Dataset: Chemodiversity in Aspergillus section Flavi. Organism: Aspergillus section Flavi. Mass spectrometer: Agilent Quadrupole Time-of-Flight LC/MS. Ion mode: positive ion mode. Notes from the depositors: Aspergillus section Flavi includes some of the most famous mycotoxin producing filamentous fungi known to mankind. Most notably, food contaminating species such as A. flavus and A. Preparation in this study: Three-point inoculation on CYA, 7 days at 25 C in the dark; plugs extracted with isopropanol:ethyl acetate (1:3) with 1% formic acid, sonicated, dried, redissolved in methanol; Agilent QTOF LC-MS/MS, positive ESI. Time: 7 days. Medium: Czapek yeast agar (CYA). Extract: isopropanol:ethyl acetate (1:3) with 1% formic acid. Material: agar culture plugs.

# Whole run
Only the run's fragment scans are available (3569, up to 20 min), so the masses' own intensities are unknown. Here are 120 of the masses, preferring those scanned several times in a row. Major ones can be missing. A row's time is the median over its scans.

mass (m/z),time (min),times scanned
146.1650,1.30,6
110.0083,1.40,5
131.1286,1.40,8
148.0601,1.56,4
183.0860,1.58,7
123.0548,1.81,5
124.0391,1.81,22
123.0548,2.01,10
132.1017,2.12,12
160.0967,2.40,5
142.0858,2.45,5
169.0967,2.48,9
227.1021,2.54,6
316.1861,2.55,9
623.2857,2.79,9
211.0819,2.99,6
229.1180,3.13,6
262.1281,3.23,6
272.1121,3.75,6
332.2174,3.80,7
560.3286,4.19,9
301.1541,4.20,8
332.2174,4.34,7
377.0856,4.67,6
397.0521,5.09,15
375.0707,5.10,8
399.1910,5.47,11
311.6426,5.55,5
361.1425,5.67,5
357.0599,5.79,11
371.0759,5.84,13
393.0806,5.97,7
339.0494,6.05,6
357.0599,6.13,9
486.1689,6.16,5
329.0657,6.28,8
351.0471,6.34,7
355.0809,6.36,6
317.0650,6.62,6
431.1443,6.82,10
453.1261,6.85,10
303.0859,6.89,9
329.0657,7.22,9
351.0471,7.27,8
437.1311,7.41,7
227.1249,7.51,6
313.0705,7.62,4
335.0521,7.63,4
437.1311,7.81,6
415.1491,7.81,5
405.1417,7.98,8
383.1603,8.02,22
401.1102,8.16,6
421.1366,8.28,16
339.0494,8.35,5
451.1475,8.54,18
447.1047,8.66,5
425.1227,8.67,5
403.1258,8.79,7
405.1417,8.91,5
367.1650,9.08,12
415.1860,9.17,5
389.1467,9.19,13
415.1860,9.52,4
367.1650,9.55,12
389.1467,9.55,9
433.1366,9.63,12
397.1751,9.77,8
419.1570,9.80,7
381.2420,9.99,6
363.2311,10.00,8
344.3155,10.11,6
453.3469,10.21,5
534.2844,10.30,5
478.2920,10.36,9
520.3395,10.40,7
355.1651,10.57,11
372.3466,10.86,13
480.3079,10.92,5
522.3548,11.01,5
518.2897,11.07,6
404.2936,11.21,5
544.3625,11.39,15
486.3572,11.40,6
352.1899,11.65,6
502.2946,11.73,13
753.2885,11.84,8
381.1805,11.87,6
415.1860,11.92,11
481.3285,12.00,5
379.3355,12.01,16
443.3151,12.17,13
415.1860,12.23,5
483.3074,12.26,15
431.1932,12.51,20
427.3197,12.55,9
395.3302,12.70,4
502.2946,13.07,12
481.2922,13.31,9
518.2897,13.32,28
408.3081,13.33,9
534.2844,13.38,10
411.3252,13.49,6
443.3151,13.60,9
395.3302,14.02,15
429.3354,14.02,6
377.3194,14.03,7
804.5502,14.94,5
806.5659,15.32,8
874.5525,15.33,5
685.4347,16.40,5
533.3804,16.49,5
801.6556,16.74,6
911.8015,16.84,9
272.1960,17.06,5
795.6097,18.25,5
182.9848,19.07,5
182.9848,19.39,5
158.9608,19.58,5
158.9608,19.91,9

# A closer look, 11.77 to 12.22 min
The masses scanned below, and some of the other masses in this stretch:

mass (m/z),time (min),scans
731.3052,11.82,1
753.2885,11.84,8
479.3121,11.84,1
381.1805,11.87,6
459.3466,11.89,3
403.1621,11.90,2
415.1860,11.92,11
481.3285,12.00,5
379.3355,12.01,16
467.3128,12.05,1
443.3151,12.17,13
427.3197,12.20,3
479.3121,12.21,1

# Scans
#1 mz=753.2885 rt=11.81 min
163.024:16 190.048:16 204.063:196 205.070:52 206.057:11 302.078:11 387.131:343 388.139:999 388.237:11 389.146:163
No formula scored well. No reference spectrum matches.

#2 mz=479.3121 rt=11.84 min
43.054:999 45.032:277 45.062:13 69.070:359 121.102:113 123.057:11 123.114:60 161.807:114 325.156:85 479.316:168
Tentative composition C29H44NaO4+. Another ion of the same compound would help confirm this.
Peaks:
43.054: C3H7+
69.070: C5H9+
121.102: C9H13+
479.316: C29H44NaO4+ (precursor)

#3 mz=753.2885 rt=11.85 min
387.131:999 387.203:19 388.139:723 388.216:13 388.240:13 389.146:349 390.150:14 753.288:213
Level 4: C24H54N2O22P+.
Peaks:
387.131: C16H24N2O7P+
388.139: C20H22NO7+
389.146: C16H26N2O7P+
753.288: C24H54N2O22P+ (precursor)

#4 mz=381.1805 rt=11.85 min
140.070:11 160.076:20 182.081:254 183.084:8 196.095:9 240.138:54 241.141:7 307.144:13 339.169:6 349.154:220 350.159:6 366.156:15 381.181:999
C22H25N2O4+; most likely C22H24N2O4 as [M+H]+. No structure assigned.
Peaks:
140.070: C7H10NO2+
160.076: C10H10NO+
182.081: C9H12NO3+ (C13H13NO lost)
240.138: C16H18NO+ (C6H7NO3 lost)
307.144: C19H19N2O2+ (C3H6O2 lost)
349.154: C21H21N2O3+ (CH4O lost)
381.181: C22H25N2O4+ (precursor)

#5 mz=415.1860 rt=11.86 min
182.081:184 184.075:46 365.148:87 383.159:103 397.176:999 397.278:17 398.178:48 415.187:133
C22H27N2O6+; most likely C22H26N2O6 as [M+H]+. No structure assigned.
Peaks:
182.081: C9H12NO3+
184.075: C12H10NO+
365.148: C21H21N2O4+
383.159: C21H23N2O5+ (CH4O lost)
397.176: C22H25N2O5+ (H2O lost)
415.187: C22H27N2O6+ (precursor)

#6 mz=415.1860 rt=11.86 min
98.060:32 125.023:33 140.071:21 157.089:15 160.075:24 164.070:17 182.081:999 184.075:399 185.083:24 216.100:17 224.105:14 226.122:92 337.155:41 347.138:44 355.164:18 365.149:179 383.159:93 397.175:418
Ion C22H27N2O6+; neutral C22H26N2O6, RDBE 11; structure open.
Peaks:
182.081: C9H12NO3+
184.075: C12H10NO+
226.122: C15H16NO+ (C7H11NO5 lost)
337.155: C20H21N2O3+ (C2H6O3 lost)
347.138: C21H19N2O3+
365.149: C21H21N2O4+
383.159: C21H23N2O5+ (CH4O lost)
397.175: C22H25N2O5+ (H2O lost)

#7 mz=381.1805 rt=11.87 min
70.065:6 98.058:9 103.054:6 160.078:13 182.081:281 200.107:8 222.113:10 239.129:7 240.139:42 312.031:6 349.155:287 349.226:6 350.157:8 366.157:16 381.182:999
C22H25N2O4+; most likely C22H24N2O4 as [M+H]+. No structure assigned.
Peaks:
182.081: C9H12NO3+ (C13H13NO lost)
240.139: C16H18NO+ (C6H7NO3 lost)
349.155: C21H21N2O3+ (CH4O lost)
381.182: C22H25N2O4+ (precursor)

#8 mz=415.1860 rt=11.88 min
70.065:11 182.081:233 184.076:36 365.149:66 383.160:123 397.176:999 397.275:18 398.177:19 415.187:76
C22H27N2O6+; most likely C22H26N2O6 as [M+H]+. No structure assigned.
Peaks:
182.081: C9H12NO3+
365.149: C21H21N2O4+
383.160: C21H23N2O5+ (CH4O lost)
397.176: C22H25N2O5+ (H2O lost)
415.187: C22H27N2O6+ (precursor)

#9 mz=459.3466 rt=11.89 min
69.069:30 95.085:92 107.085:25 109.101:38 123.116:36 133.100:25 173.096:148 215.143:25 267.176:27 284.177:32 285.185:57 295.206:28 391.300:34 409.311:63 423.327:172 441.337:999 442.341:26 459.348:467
Composition C29H47O4+; not identified further.
Peaks:
95.085: C7H11+
173.096: C12H13O+
285.185: C19H25O2+ (C10H22O2 lost)
409.311: C28H41O2+
441.337: C29H45O3+ (H2O lost)
459.348: C29H47O4+ (precursor)

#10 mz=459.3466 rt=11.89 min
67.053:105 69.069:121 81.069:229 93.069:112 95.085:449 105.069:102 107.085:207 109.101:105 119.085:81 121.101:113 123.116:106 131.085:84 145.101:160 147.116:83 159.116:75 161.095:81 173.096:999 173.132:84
C29H47O4+; most likely C29H46O4 as [M+H]+. No structure assigned.
Peaks:
67.053: C5H7+
69.069: C5H9+
81.069: C6H9+
93.069: C7H9+
95.085: C7H11+
105.069: C8H9+
107.085: C8H11+
109.101: C8H13+
119.085: C9H11+
121.101: C9H13+
123.116: C9H15+
131.085: C10H11+
145.101: C11H13+
147.116: C11H15+
159.116: C12H15+
161.095: C11H13O+
173.096: C12H13O+
173.132: C13H17+

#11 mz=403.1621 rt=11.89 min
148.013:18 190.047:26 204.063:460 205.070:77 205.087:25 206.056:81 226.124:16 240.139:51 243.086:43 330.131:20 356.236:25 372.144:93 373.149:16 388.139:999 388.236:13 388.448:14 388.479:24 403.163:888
Comes out with scan 4, and the two masses fit one molecule, C22H24N2O4, as [M+H]+ there and [M+Na]+ here. That would make the ion C22H24N2NaO4+.
Peaks:
204.063: C9H11NNaO3+ (C13H13NO lost)
206.056: C12H9NNaO+ (C10H15NO3 lost)
388.139: C21H21N2NaO4+•
403.163: C22H24N2NaO4+ (precursor)

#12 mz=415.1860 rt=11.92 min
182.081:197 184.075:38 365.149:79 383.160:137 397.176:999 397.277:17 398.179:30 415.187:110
C22H27N2O6+; most likely C22H26N2O6 as [M+H]+. No structure assigned.
Peaks:
182.081: C9H12NO3+
365.149: C21H21N2O4+
383.160: C21H23N2O5+ (CH4O lost)
397.176: C22H25N2O5+ (H2O lost)
415.187: C22H27N2O6+ (precursor)

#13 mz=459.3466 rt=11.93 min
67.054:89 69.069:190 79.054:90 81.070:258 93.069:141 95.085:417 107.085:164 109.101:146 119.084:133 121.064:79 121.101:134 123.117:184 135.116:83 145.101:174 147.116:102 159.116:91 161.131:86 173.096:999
C29H47O4+; most likely C29H46O4 as [M+H]+. No structure assigned.
Peaks:
67.054: C5H7+
69.069: C5H9+
79.054: C6H7+
81.070: C6H9+
93.069: C7H9+
95.085: C7H11+
107.085: C8H11+
109.101: C8H13+
119.084: C9H11+
121.064: C8H9O+
121.101: C9H13+
123.117: C9H15+
135.116: C10H15+
145.101: C11H13+
147.116: C11H15+
159.116: C12H15+
161.131: C12H17+
173.096: C12H13O+

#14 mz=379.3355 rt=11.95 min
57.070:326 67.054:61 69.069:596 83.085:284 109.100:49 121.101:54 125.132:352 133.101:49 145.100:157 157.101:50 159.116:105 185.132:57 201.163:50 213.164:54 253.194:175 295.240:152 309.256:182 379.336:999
Composition C28H43+; not identified further. Class: Steroids and steroid derivatives.
Ranked candidates:
Ergosterol, CC(C)C(C)C=CC(C)C1CCC2C3=CC=C4CC(O)CCC4(C)C3CCC21C as [M+H-H2O]+ 26%
CC(C)C(C)C=CC(C)C1CCC2C3C(O)C=C4CC(O)CCC4(C)C3CCC12C as [M+H-2H2O]+ 8%
CC1=C(C=CC2=CCCC3(C)C2CCC3C(C)C=CC(C)C(C)C)CC(O)CC1 as [M+H-H2O]+ 4%
ergosta-7,22-diene-3beta,6beta-diol, CC(C)C(C)C=CC(C)C1CCC2C3=CC(O)C4CC(O)CCC4(C)C3CCC21C as [M+H-2H2O]+ 3%
other 59%
Peaks:
57.070: C4H9+
67.054: C5H7+
69.069: C5H9+
83.085: C6H11+
109.100: C8H13+
121.101: C9H13+
125.132: C9H17+
133.101: C10H13+
145.100: C11H13+
157.101: C12H13+
159.116: C12H15+
185.132: C14H17+ (C14H26 lost)
201.163: C15H21+ (C13H22 lost)
213.164: C16H21+ (C12H22 lost)
253.194: C19H25+ (C9H18 lost)
295.240: C22H31+ (C6H12 lost)
309.256: C23H33+ (C5H10 lost)
379.336: C28H43+ (precursor)

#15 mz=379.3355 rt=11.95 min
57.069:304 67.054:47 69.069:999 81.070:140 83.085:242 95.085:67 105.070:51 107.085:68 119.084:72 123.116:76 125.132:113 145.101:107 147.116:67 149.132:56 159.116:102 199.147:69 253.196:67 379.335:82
Composition C28H43+; not identified further. Class: Steroids and steroid derivatives.
Ranked candidates:
Ergosterol, CC(C)C(C)C=CC(C)C1CCC2C3=CC=C4CC(O)CCC4(C)C3CCC21C as [M+H-H2O]+ 26%
CC(C)C(C)C=CC(C)C1CCC2C3C(O)C=C4CC(O)CCC4(C)C3CCC12C as [M+H-2H2O]+ 8%
CC1=C(C=CC2=CCCC3(C)C2CCC3C(C)C=CC(C)C(C)C)CC(O)CC1 as [M+H-H2O]+ 4%
ergosta-7,22-diene-3beta,6beta-diol, CC(C)C(C)C=CC(C)C1CCC2C3=CC(O)C4CC(O)CCC4(C)C3CCC21C as [M+H-2H2O]+ 3%
other 59%
Peaks:
57.069: C4H9+
67.054: C5H7+
69.069: C5H9+
81.070: C6H9+
83.085: C6H11+
95.085: C7H11+
105.070: C8H9+
107.085: C8H11+
119.084: C9H11+
123.116: C9H15+
125.132: C9H17+
145.101: C11H13+
147.116: C11H15+
149.132: C11H17+
159.116: C12H15+
199.147: C15H19+ (C13H24 lost)
379.335: C28H43+ (precursor)

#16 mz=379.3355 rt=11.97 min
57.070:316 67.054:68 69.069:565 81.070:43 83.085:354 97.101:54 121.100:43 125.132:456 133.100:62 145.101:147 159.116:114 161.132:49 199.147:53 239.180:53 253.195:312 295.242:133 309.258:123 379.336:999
Composition C28H43+; not identified further. Class: Steroids and steroid derivatives.
Ranked candidates:
Ergosterol, CC(C)C(C)C=CC(C)C1CCC2C3=CC=C4CC(O)CCC4(C)C3CCC21C as [M+H-H2O]+ 26%
CC(C)C(C)C=CC(C)C1CCC2C3C(O)C=C4CC(O)CCC4(C)C3CCC12C as [M+H-2H2O]+ 8%
CC1=C(C=CC2=CCCC3(C)C2CCC3C(C)C=CC(C)C(C)C)CC(O)CC1 as [M+H-H2O]+ 4%
ergosta-7,22-diene-3beta,6beta-diol, CC(C)C(C)C=CC(C)C1CCC2C3=CC(O)C4CC(O)CCC4(C)C3CCC21C as [M+H-2H2O]+ 3%
other 59%
Peaks:
57.070: C4H9+
67.054: C5H7+
69.069: C5H9+
81.070: C6H9+
83.085: C6H11+
97.101: C7H13+
121.100: C9H13+
125.132: C9H17+
133.100: C10H13+
145.101: C11H13+
159.116: C12H15+
161.132: C12H17+
199.147: C15H19+ (C13H24 lost)
253.195: C19H25+ (C9H18 lost)
295.242: C22H31+ (C6H12 lost)
309.258: C23H33+ (C5H10 lost)
379.336: C28H43+ (precursor)

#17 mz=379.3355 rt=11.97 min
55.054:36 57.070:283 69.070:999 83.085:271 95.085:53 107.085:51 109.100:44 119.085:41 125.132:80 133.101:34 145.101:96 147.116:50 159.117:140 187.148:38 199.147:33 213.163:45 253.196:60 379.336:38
Composition C28H43+; not identified further.
Ranked candidates:
Ergosterol, CC(C)C(C)C=CC(C)C1CCC2C3=CC=C4CC(O)CCC4(C)C3CCC21C as [M+H-H2O]+ 26%
CC(C)C(C)C=CC(C)C1CCC2C3C(O)C=C4CC(O)CCC4(C)C3CCC12C as [M+H-2H2O]+ 8%
CC1=C(C=CC2=CCCC3(C)C2CCC3C(C)C=CC(C)C(C)C)CC(O)CC1 as [M+H-H2O]+ 4%
ergosta-7,22-diene-3beta,6beta-diol, CC(C)C(C)C=CC(C)C1CCC2C3=CC(O)C4CC(O)CCC4(C)C3CCC21C as [M+H-2H2O]+ 3%
other 59%
Peaks:
57.070: C4H9+
69.070: C5H9+
83.085: C6H11+
95.085: C7H11+
107.085: C8H11+
109.100: C8H13+
119.085: C9H11+
125.132: C9H17+
145.101: C11H13+
147.116: C11H15+
159.117: C12H15+
213.163: C16H21+ (C12H22 lost)
379.336: C28H43+ (precursor)

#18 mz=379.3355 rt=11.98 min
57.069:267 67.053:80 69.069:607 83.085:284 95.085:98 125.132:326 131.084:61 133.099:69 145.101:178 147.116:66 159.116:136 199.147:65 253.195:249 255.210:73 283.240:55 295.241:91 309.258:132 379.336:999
Composition C28H43+; not identified further. Class: Steroids and steroid derivatives.
Ranked candidates:
Ergosterol, CC(C)C(C)C=CC(C)C1CCC2C3=CC=C4CC(O)CCC4(C)C3CCC21C as [M+H-H2O]+ 26%
CC(C)C(C)C=CC(C)C1CCC2C3C(O)C=C4CC(O)CCC4(C)C3CCC12C as [M+H-2H2O]+ 8%
CC1=C(C=CC2=CCCC3(C)C2CCC3C(C)C=CC(C)C(C)C)CC(O)CC1 as [M+H-H2O]+ 4%
ergosta-7,22-diene-3beta,6beta-diol, CC(C)C(C)C=CC(C)C1CCC2C3=CC(O)C4CC(O)CCC4(C)C3CCC21C as [M+H-2H2O]+ 3%
other 59%
Peaks:
57.069: C4H9+
67.053: C5H7+
69.069: C5H9+
83.085: C6H11+
95.085: C7H11+
125.132: C9H17+
131.084: C10H11+
145.101: C11H13+
147.116: C11H15+
159.116: C12H15+
199.147: C15H19+ (C13H24 lost)
253.195: C19H25+ (C9H18 lost)
255.210: C19H27+ (C9H16 lost)
283.240: C21H31+ (C7H12 lost)
295.241: C22H31+ (C6H12 lost)
309.258: C23H33+ (C5H10 lost)
379.336: C28H43+ (precursor)

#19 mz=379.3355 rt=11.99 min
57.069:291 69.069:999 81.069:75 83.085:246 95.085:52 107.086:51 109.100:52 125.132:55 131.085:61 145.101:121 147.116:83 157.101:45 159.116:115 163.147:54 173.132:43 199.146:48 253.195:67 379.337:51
Composition C28H43+; not identified further. Class: Steroids and steroid derivatives.
Ranked candidates:
Ergosterol, CC(C)C(C)C=CC(C)C1CCC2C3=CC=C4CC(O)CCC4(C)C3CCC21C as [M+H-H2O]+ 26%
CC(C)C(C)C=CC(C)C1CCC2C3C(O)C=C4CC(O)CCC4(C)C3CCC12C as [M+H-2H2O]+ 8%
CC1=C(C=CC2=CCCC3(C)C2CCC3C(C)C=CC(C)C(C)C)CC(O)CC1 as [M+H-H2O]+ 4%
ergosta-7,22-diene-3beta,6beta-diol, CC(C)C(C)C=CC(C)C1CCC2C3=CC(O)C4CC(O)CCC4(C)C3CCC21C as [M+H-2H2O]+ 3%
other 59%
Peaks:
57.069: C4H9+
69.069: C5H9+
81.069: C6H9+
83.085: C6H11+
95.085: C7H11+
107.086: C8H11+
109.100: C8H13+
125.132: C9H17+
131.085: C10H11+
145.101: C11H13+
147.116: C11H15+
157.101: C12H13+
159.116: C12H15+
163.147: C12H19+
173.132: C13H17+
253.195: C19H25+ (C9H18 lost)
379.337: C28H43+ (precursor)

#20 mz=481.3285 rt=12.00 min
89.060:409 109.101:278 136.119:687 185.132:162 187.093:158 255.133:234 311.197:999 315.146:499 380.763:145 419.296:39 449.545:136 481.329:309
Composition C29H46NaO4+; not identified further. Another ion of the same compound would help confirm this.
Peaks:
109.101: C8H13+
185.132: C14H17+
187.093: C7H16NaO4+
311.197: C19H28NaO2+ (C10H18O2 lost)
481.329: C29H46NaO4+ (precursor)

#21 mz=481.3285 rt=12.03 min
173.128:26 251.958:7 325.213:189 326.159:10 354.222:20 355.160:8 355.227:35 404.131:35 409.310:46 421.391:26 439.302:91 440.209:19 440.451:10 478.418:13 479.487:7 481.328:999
Tentative composition C29H46NaO4+. Another ion of the same compound would help confirm this.
Peaks:
325.213: C20H30NaO2+ (C9H16O2 lost)
355.227: C23H31O3+
409.310: C28H41O2+
481.328: C29H46NaO4+ (precursor)

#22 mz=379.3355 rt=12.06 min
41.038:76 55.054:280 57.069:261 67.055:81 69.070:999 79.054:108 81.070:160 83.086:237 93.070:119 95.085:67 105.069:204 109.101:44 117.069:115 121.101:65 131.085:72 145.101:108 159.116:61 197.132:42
Composition C28H43+; not identified further. Class: Steroids and steroid derivatives. This scan alone may not settle the call.
Ranked candidates:
Ergosterol, CC(C)C(C)C=CC(C)C1CCC2C3=CC=C4CC(O)CCC4(C)C3CCC21C as [M+H-H2O]+ 23%
CC(C)C(C)C=CC(C)C1CCC2C3C(O)C=C4CC(O)CCC4(C)C3CCC12C as [M+H-2H2O]+ 7%
CC1=C(C=CC2=CCCC3(C)C2CCC3C(C)C=CC(C)C(C)C)CC(O)CC1 as [M+H-H2O]+ 4%
ergosta-7,22-diene-3beta,6beta-diol, CC(C)C(C)C=CC(C)C1CCC2C3=CC(O)C4CC(O)CCC4(C)C3CCC21C as [M+H-2H2O]+ 3%
other 63%
Peaks:
41.038: C3H5+
55.054: C4H7+
57.069: C4H9+
67.055: C5H7+
69.070: C5H9+
79.054: C6H7+
81.070: C6H9+
83.086: C6H11+
93.070: C7H9+
95.085: C7H11+
105.069: C8H9+
109.101: C8H13+
117.069: C9H9+
121.101: C9H13+
131.085: C10H11+
145.101: C11H13+
159.116: C12H15+
197.132: C15H17+ (C13H26 lost)

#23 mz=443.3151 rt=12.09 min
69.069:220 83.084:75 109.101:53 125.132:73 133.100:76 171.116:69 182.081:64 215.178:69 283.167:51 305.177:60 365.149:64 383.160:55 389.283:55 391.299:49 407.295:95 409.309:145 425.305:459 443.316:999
Composition C28H43O4+; not identified further.
Peaks:
69.069: C5H9+
109.101: C8H13+
125.132: C9H17+
133.100: C10H13+
171.116: C13H15+
283.167: C19H23O2+ (C9H20O2 lost)
389.283: C28H37O+ (3 H2O lost)
407.295: C28H39O2+ (2 H2O lost)
425.305: C28H41O3+ (H2O lost)
443.316: C28H43O4+ (precursor)

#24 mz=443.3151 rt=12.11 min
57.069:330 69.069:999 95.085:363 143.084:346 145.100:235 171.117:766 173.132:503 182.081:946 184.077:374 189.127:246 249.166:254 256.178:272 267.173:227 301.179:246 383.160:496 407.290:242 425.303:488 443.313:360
Precursor loses H2O to 425.303. Fragments with one fitting formula: 173.132 C13H17+, 95.085 C7H11+, 69.069 C5H9+, 57.069 C4H9+. No formula scored well. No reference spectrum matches.

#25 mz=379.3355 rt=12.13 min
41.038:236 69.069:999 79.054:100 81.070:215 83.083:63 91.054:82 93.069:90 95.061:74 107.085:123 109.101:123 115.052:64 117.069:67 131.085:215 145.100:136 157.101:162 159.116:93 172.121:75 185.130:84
Composition C28H43+; not identified further. Class: Steroids and steroid derivatives. This scan alone may not settle the call.
Ranked candidates:
Ergosterol, CC(C)C(C)C=CC(C)C1CCC2C3=CC=C4CC(O)CCC4(C)C3CCC21C as [M+H-H2O]+ 23%
CC(C)C(C)C=CC(C)C1CCC2C3C(O)C=C4CC(O)CCC4(C)C3CCC12C as [M+H-2H2O]+ 7%
CC1=C(C=CC2=CCCC3(C)C2CCC3C(C)C=CC(C)C(C)C)CC(O)CC1 as [M+H-H2O]+ 4%
ergosta-7,22-diene-3beta,6beta-diol, CC(C)C(C)C=CC(C)C1CCC2C3=CC(O)C4CC(O)CCC4(C)C3CCC21C as [M+H-2H2O]+ 3%
other 63%
Peaks:
41.038: C3H5+
69.069: C5H9+
79.054: C6H7+
81.070: C6H9+
91.054: C7H7+
93.069: C7H9+
107.085: C8H11+
109.101: C8H13+
117.069: C9H9+
131.085: C10H11+
145.100: C11H13+
157.101: C12H13+
159.116: C12H15+

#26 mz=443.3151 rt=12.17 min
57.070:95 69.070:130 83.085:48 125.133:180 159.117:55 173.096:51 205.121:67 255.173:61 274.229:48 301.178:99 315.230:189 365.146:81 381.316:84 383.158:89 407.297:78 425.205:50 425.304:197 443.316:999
Composition C28H43O4+; not identified further.
Peaks:
57.070: C4H9+
69.070: C5H9+
83.085: C6H11+
125.133: C9H17+
159.117: C12H15+
173.096: C12H13O+
205.121: C13H17O2+
255.173: C18H23O+ (C10H20O3 lost)
274.229: C19H30O+•
301.178: C19H25O3+ (C9H18O lost)
315.230: C21H31O2+ (C7H12O2 lost)
381.316: C27H41O+ (CH2O3 lost)
425.304: C28H41O3+ (H2O lost)
443.316: C28H43O4+ (precursor)

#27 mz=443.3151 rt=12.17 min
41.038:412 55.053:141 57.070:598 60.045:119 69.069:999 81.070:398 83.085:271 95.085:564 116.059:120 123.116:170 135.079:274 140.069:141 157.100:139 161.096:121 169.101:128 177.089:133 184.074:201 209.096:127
Composition C28H43O4+; not identified further. This scan alone may not settle the call.
Peaks:
41.038: C3H5+
55.053: C4H7+
57.070: C4H9+
69.069: C5H9+
81.070: C6H9+
83.085: C6H11+
95.085: C7H11+
123.116: C9H15+
157.100: C12H13+
161.096: C11H13O+
169.101: C13H13+
209.096: C15H13O+

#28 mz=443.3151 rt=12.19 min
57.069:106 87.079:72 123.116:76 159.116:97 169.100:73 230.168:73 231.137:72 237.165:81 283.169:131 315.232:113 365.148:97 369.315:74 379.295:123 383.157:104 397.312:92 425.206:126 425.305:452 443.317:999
Composition C28H43O4+; not identified further.
Peaks:
57.069: C4H9+
87.079: C5H11O+
123.116: C9H15+
159.116: C12H15+
169.100: C13H13+
231.137: C15H19O2+
283.169: C19H23O2+ (C9H20O2 lost)
315.232: C21H31O2+ (C7H12O2 lost)
369.315: C26H41O+ (C2H2O3 lost)
425.305: C28H41O3+ (H2O lost)
443.317: C28H43O4+ (precursor)

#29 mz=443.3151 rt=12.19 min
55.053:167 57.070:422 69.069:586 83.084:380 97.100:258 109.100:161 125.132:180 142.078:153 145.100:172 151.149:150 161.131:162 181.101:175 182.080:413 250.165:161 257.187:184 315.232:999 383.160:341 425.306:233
Composition C28H43O4+; not identified further.
Peaks:
55.053: C4H7+
57.070: C4H9+
69.069: C5H9+
97.100: C7H13+
109.100: C8H13+
125.132: C9H17+
142.078: C11H10+•
145.100: C11H13+
181.101: C14H13+
315.232: C21H31O2+ (C7H12O2 lost)
425.306: C28H41O3+ (H2O lost)

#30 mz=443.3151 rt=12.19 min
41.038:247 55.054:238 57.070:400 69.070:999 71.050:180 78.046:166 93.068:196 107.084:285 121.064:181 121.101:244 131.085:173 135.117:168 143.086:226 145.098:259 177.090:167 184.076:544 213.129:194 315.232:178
Fragments with one fitting formula: 143.086 C11H11+, 135.117 C10H15+, 131.085 C10H11+, 121.101 C9H13+, 69.070 C5H9+, 57.070 C4H9+, 55.054 C4H7+. No formula scored well. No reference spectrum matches.

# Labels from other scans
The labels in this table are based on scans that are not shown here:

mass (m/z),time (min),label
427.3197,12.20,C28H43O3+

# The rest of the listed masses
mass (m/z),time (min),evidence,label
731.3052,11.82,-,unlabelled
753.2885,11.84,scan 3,C24H54N2O22P+
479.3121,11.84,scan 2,tentatively C29H44NaO4+
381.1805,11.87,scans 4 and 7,probably C22H24N2O4 [M+H]+
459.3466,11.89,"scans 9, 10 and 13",probably C29H46O4 [M+H]+
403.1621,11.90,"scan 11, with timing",probably [M+Na]+ of the molecule that gives 381.1805 (C22H24N2O4)
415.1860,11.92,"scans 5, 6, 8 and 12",probably C22H26N2O6 [M+H]+
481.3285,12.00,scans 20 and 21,probably C29H46NaO4+
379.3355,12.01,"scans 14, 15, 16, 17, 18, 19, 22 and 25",C28H43+
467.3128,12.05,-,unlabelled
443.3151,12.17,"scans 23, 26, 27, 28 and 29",C28H43O4+
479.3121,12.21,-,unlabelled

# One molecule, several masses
- At 11.87 min, 2 masses probably come from one molecule, C22H24N2O4: 381.1805 [M+H]+ and 403.1621 [M+Na]+.